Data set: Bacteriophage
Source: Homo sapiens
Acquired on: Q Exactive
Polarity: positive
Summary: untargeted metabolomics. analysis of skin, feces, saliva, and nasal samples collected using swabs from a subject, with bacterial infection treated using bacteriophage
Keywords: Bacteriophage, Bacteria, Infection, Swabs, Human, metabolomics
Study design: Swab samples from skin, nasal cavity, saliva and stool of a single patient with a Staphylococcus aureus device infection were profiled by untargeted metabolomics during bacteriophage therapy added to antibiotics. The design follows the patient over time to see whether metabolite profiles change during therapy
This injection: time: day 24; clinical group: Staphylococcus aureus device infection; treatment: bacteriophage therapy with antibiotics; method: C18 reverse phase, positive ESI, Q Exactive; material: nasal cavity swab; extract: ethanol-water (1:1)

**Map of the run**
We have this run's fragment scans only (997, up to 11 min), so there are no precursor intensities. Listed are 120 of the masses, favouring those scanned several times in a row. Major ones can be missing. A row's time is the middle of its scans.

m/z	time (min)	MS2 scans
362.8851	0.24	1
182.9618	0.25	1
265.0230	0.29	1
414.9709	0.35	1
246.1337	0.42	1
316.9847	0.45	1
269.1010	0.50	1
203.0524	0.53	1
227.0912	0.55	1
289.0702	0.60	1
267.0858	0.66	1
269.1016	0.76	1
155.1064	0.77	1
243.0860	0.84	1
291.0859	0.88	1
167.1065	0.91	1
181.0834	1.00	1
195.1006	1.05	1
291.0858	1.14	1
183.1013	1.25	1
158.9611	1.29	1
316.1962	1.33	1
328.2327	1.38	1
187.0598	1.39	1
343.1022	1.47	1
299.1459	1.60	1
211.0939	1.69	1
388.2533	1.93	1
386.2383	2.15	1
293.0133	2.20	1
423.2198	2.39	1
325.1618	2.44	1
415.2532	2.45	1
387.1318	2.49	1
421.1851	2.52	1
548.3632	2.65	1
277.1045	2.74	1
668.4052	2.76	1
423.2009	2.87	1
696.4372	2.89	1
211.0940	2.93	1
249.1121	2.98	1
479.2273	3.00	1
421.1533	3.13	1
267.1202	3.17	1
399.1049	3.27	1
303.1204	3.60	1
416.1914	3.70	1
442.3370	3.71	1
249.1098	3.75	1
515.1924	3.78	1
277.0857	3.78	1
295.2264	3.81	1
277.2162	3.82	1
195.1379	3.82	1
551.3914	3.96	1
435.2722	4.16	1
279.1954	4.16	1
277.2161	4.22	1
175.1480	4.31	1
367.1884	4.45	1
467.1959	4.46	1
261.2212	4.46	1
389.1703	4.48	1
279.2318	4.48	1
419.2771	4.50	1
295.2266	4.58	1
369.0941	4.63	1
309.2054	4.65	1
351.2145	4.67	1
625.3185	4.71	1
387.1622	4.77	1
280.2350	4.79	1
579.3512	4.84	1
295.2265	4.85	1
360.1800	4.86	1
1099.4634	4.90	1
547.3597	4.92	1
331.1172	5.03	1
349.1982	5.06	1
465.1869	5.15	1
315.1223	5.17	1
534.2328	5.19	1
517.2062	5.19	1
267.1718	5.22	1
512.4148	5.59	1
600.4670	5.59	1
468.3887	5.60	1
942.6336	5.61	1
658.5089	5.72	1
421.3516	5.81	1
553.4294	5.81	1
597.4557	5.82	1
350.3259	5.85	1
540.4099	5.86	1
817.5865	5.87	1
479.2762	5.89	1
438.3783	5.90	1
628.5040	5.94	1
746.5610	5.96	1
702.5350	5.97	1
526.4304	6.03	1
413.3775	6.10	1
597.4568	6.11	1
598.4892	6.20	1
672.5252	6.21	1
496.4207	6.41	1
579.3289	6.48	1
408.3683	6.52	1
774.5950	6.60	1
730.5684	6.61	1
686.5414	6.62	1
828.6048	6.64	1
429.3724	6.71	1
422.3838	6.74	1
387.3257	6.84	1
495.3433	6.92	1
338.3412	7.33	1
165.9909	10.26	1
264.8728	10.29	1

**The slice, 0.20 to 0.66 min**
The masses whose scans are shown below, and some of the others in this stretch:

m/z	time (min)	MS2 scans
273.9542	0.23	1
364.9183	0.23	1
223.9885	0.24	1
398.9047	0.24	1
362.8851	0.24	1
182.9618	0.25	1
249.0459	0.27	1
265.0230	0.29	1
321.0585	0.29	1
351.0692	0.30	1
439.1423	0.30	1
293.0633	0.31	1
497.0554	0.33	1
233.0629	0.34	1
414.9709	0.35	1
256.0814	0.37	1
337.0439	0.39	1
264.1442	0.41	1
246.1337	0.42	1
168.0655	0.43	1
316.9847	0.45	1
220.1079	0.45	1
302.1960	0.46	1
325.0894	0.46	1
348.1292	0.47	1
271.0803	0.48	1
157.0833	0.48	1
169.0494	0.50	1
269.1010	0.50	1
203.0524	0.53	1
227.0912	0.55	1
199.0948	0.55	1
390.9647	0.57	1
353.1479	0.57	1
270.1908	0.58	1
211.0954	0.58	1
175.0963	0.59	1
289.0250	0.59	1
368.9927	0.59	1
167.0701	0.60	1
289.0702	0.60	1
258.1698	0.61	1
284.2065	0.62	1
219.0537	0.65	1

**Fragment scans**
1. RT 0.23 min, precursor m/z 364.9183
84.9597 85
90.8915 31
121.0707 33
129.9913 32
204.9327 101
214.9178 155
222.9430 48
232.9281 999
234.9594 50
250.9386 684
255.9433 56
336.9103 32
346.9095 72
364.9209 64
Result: Reads as inorganic or metal-containing ion. Estimated probability 0.80.

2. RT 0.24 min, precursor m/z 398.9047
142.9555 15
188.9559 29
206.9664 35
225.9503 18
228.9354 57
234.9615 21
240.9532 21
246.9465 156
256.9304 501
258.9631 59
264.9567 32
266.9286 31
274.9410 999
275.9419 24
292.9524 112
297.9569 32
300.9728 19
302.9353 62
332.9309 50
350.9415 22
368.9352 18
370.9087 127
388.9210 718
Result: Reads as inorganic or metal-containing ion. Estimated probability 0.80.

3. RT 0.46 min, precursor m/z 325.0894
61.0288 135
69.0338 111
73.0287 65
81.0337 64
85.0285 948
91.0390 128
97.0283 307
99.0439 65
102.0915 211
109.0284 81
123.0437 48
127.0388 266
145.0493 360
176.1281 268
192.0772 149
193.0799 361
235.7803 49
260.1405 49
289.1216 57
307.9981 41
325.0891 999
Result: Low-mass fragments fit 127.0388 C6H7O3+, 123.0437 C7H7O2+, 109.0284 C6H5O2+, 102.0915 C5H12NO+, 99.0439 C5H7O2+, 97.0283 C5H5O2+, 91.0390 C3H7O3+, 85.0285 C4H5O2+, 81.0337 C5H5O+, 73.0287 C3H5O2+, 69.0338 C4H5O+, 61.0288 C2H5O2+. No formula scored well. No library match.

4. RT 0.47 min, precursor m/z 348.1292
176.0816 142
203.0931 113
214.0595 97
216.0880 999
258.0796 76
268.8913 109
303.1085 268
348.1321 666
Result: [M+H]+ of C15H17N5O5; probably Kinetin Riboside, OCC1OC(n2cnc3c(NCc4ccco4)ncnc32)C(O)C1O or a near isomer. Estimated probability 0.84.
Peaks:
m/z 348.1321 C15H18N5O5+ precursor
m/z 303.1085 C14H15N4O4+ loss of CH3NO
m/z 216.0880 C10H10N5O+
m/z 203.0931 C10H11N4O+
m/z 176.0816 C9H10N3O+
Structure candidates for C15H17N5O5 [M+H]+, most likely first:
0.45 Kinetin Riboside, OCC1OC(n2cnc3c(NCc4ccco4)ncnc32)C(O)C1O
0.06 CC#Cc1nc(N)c2c(C(N)=O)cn(C3OC(CO)C(O)C3O)c2n1
0.49 none of these

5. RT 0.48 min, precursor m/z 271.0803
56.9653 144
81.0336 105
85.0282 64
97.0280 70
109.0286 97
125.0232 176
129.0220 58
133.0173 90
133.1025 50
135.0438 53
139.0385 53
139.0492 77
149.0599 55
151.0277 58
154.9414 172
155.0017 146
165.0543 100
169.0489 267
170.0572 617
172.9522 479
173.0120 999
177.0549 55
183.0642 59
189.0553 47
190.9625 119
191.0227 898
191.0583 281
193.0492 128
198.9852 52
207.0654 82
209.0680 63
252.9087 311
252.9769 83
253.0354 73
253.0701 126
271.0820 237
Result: Losses from the precursor: H2O to 253.0701, C6H10O4 to 125.0232. Low-mass fragments fit 125.0232 C6H5O3+, 109.0286 C6H5O2+, 97.0280 C5H5O2+, 85.0282 C4H5O2+, 81.0336 C5H5O+. No formula scored well. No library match.

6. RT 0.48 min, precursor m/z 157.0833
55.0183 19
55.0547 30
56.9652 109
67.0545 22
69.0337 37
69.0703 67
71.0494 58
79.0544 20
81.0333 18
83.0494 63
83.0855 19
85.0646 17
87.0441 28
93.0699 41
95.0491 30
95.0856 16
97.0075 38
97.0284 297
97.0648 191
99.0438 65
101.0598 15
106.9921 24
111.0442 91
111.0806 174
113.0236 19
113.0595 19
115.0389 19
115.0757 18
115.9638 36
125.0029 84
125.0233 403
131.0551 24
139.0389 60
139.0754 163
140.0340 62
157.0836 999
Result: Tentative composition C6H14NaO3+. This spectrum alone may not be enough to confirm it.

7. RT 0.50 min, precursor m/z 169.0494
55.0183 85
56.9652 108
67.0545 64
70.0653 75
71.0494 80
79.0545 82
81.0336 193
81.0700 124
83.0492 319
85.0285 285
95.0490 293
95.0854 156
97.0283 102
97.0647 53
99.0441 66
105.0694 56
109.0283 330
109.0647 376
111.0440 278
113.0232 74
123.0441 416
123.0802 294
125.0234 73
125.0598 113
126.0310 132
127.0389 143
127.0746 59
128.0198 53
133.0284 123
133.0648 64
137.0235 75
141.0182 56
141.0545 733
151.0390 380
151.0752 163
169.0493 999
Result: Losses from the precursor: H2O to 151.0390, CO to 141.0545, CH2O2 to 123.0441, C2H4O2 to 109.0283. Low-mass fragments fit 141.0545 C7H9O3+, 141.0182 C6H5O4+, 127.0389 C6H7O3+, 125.0598 C7H9O2+, 125.0234 C6H5O3+, 123.0441 C7H7O2+, 113.0232 C5H5O3+, 111.0440 C6H7O2+, 109.0647 C7H9O+, 109.0283 C6H5O2+, 99.0441 C5H7O2+, 97.0647 C6H9O+, 97.0283 C5H5O2+, 95.0490 C6H7O+, 85.0285 C4H5O2+, 83.0492 C5H7O+, 81.0700 C6H9+, 81.0336 C5H5O+, 79.0545 C6H7+, 71.0494 C4H7O+, 67.0545 C5H7+, 55.0183 C3H3O+. No formula scored well. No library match.

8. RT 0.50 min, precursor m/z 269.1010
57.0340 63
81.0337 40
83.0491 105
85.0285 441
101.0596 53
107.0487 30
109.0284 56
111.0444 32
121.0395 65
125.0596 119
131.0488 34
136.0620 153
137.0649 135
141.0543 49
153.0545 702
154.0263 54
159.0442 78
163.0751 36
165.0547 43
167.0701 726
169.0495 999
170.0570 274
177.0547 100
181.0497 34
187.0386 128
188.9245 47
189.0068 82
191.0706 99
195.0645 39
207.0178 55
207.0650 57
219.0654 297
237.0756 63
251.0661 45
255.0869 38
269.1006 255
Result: Low-mass fragments fit 169.0495 C8H9O4+, 153.0545 C8H9O3+, 136.0620 C5H6N5+, 125.0596 C7H9O2+, 109.0284 C6H5O2+, 101.0596 C5H9O2+, 85.0285 C4H5O2+, 83.0491 C5H7O+, 57.0340 C3H5O+. Possible markers: 136.0620 (protonated adenine). Ranked ion formulas (unconfirmed): C13H17O6+ 0.40. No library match.

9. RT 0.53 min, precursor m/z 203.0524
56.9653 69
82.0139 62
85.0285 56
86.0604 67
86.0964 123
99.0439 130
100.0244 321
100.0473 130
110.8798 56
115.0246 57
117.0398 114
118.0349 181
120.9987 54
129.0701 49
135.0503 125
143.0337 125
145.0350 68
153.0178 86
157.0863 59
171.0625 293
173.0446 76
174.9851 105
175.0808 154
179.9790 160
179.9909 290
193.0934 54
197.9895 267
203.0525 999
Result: Low-mass fragments fit 129.0701 C10H9+. No formula scored well. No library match.

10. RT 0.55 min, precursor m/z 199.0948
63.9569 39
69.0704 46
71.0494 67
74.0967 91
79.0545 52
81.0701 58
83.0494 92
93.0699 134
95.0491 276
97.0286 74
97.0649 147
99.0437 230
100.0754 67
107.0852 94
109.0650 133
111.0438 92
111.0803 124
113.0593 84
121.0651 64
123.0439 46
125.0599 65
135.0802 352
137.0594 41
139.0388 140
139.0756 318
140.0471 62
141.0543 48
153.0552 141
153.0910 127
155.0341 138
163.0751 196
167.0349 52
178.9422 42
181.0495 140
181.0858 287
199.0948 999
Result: Low-mass fragments fit 155.0341 C7H7O4+, 153.0552 C8H9O3+, 141.0543 C7H9O3+, 139.0756 C8H11O2+, 139.0388 C7H7O3+, 135.0802 C9H11O+, 125.0599 C7H9O2+, 123.0439 C7H7O2+, 121.0651 C8H9O+, 113.0593 C6H9O2+, 111.0803 C7H11O+, 111.0438 C6H7O2+, 109.0650 C7H9O+, 107.0852 C8H11+, 99.0437 C5H7O2+, 97.0649 C6H9O+, 97.0286 C5H5O2+, 95.0491 C6H7O+, 93.0699 C7H9+, 83.0494 C5H7O+, 81.0701 C6H9+, 79.0545 C6H7+, 71.0494 C4H7O+, 69.0704 C5H9+. No formula scored well. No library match.

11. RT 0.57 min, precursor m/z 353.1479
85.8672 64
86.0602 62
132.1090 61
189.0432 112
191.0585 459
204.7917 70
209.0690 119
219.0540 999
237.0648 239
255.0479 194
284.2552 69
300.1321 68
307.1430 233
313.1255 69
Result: Losses from the precursor: CH2O2 to 307.1430. Low-mass fragments fit 86.0602 C4H8NO+. No formula scored well. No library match.

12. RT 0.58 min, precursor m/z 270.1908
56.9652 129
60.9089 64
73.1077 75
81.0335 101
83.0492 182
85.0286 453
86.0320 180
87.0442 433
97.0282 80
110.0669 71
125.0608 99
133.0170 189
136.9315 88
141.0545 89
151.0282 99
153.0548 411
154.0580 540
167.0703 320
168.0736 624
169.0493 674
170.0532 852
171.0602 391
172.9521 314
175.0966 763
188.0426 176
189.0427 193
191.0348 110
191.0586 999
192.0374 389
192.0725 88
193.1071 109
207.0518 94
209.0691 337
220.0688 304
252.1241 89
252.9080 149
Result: No formula scored well. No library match.

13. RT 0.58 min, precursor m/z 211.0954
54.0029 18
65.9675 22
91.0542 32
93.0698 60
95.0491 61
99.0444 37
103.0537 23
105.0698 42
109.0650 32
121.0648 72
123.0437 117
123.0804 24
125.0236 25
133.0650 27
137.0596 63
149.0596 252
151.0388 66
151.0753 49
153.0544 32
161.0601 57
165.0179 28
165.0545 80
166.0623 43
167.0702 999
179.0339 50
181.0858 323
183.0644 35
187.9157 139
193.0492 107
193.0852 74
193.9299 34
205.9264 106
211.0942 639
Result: Losses from the precursor: CH2O to 181.0858. Low-mass fragments fit 123.0437 C7H7O2+, 121.0648 C8H9O+, 95.0491 C6H7O+, 93.0698 C7H9+. No formula scored well. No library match.

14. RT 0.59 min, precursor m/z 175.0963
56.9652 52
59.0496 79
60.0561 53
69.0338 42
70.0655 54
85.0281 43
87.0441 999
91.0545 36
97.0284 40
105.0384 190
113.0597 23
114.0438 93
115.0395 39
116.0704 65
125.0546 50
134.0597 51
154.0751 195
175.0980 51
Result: Ion C8H15O4+, likely [M+H]+ of C8H14O4; structure open. Estimated probability 0.85.
Peaks:
m/z 175.0980 C8H15O4+ precursor
m/z 97.0284 C5H5O2+
m/z 87.0441 C4H7O2+ loss of C4H8O2
m/z 85.0281 C4H5O2+ loss of C4H10O2
m/z 69.0338 C4H5O+
m/z 59.0496 C3H7O+

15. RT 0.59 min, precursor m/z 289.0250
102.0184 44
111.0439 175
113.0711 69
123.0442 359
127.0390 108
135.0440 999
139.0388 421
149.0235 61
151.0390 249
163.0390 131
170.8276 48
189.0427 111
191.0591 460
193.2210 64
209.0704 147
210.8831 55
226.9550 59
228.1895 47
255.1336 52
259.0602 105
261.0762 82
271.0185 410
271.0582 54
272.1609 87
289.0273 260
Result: Low-mass fragments fit 123.0442 C7H7O2+. No formula scored well. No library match.

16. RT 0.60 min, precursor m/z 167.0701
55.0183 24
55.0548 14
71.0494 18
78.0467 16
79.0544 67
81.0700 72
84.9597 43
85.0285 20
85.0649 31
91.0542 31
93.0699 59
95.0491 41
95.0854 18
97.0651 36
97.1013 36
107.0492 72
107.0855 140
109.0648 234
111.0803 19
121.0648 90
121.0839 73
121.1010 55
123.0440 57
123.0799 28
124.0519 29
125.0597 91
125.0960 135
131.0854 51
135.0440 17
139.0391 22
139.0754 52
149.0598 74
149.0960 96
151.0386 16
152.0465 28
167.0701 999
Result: Ion C9H11O3+, likely [M+H]+ of C9H10O3; structure open. Estimated probability 0.80.
Peaks:
m/z 167.0701 C9H11O3+ precursor
m/z 152.0465 C8H8O3+•
m/z 151.0386 C8H7O3+ loss of CH4
m/z 149.0598 C9H9O2+ loss of H2O
m/z 139.0754 C8H11O2+ loss of CO
m/z 139.0391 C7H7O3+ loss of C2H4
m/z 135.0440 C8H7O2+ loss of CH4O
m/z 125.0597 C7H9O2+ loss of C2H2O
m/z 124.0519 C7H8O2+•
m/z 123.0799 C8H11O+ loss of CO2
m/z 123.0440 C7H7O2+ loss of C2H4O
m/z 121.0648 C8H9O+ loss of CH2O2
m/z 111.0803 C7H11O+ loss of C2O2
m/z 109.0648 C7H9O+ loss of C2H2O2
m/z 107.0492 C7H7O+ loss of C2H4O2
m/z 97.0651 C6H9O+ loss of C3H2O2
m/z 95.0854 C7H11+ loss of C2O3
m/z 95.0491 C6H7O+ loss of C3H4O2
m/z 93.0699 C7H9+ loss of C2H2O3
m/z 91.0542 C7H7+ loss of C2H4O3
m/z 85.0649 C5H9O+ loss of C4H2O2
m/z 85.0285 C4H5O2+ loss of C5H6O
m/z 81.0700 C6H9+ loss of C3H2O3
m/z 79.0544 C6H7+ loss of C3H4O3
m/z 71.0494 C4H7O+ loss of C5H4O2
m/z 55.0548 C4H7+
m/z 55.0183 C3H3O+

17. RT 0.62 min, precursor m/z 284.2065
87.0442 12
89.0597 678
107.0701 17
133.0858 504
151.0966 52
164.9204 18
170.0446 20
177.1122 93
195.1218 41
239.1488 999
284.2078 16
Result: Tentatively 3,6,9,12,15-Pentaoxaheptadecan-1-ol, CCOCCOCCOCCOCCOCCO (C12H26O6, [M+NH4]+). Estimated probability 0.55.
Peaks:
m/z 284.2078 C12H30NO6+ precursor
m/z 239.1488 C10H23O6+ loss of C2H7N
m/z 195.1218 C8H19O5+ loss of C4H11NO
m/z 151.0966 C6H15O4+
m/z 133.0858 C6H13O3+
m/z 89.0597 C4H9O2+
Structure candidates for C12H26O6 [M+NH4]+, most likely first:
0.55 3,6,9,12,15-Pentaoxaheptadecan-1-ol, CCOCCOCCOCCOCCOCCO
0.45 none of these

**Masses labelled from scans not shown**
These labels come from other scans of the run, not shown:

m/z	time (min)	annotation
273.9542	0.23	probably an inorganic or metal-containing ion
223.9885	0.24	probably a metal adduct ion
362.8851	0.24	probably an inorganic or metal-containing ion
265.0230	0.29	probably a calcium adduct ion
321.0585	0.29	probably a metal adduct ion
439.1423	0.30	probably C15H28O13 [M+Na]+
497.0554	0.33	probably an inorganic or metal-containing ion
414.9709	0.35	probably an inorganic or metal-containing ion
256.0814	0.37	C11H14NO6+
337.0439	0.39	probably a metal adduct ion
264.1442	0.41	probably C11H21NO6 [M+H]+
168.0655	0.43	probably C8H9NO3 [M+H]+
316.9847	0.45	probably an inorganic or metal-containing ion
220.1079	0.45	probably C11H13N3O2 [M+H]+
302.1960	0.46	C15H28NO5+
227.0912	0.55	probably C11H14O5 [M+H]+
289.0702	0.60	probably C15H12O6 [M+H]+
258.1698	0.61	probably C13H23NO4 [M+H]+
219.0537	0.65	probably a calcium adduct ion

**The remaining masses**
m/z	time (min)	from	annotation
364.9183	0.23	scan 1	probably an inorganic or metal-containing ion
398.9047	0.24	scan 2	probably an inorganic or metal-containing ion
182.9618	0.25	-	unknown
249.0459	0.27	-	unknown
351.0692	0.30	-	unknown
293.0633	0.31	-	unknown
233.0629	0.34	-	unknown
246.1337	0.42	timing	probably [M+H-H2O]+ of the molecule that gives 264.1442 (C11H21NO6)
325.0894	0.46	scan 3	unknown
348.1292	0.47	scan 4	likely Kinetin Riboside or an isomer, C15H17N5O5 [M+H]+
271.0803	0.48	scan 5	unknown
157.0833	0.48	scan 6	tentatively C6H14NaO3+
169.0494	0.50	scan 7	unknown
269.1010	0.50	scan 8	unknown
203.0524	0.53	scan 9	unknown
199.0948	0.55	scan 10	unknown
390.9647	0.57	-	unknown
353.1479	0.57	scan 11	unknown
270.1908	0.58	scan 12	unknown
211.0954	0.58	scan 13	unknown
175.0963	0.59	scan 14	probably C8H14O4 [M+H]+
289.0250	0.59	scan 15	unknown
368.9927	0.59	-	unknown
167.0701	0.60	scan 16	probably C9H10O3 [M+H]+
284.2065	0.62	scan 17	tentatively 3,6,9,12,15-Pentaoxaheptadecan-1-ol, C12H26O6 [M+NH4]+, usually a lab contaminant

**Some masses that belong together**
- At 0.41 min, 2 masses probably come from one molecule, C11H21NO6: 264.1442 [M+H]+ and 246.1337 [M+H-H2O]+.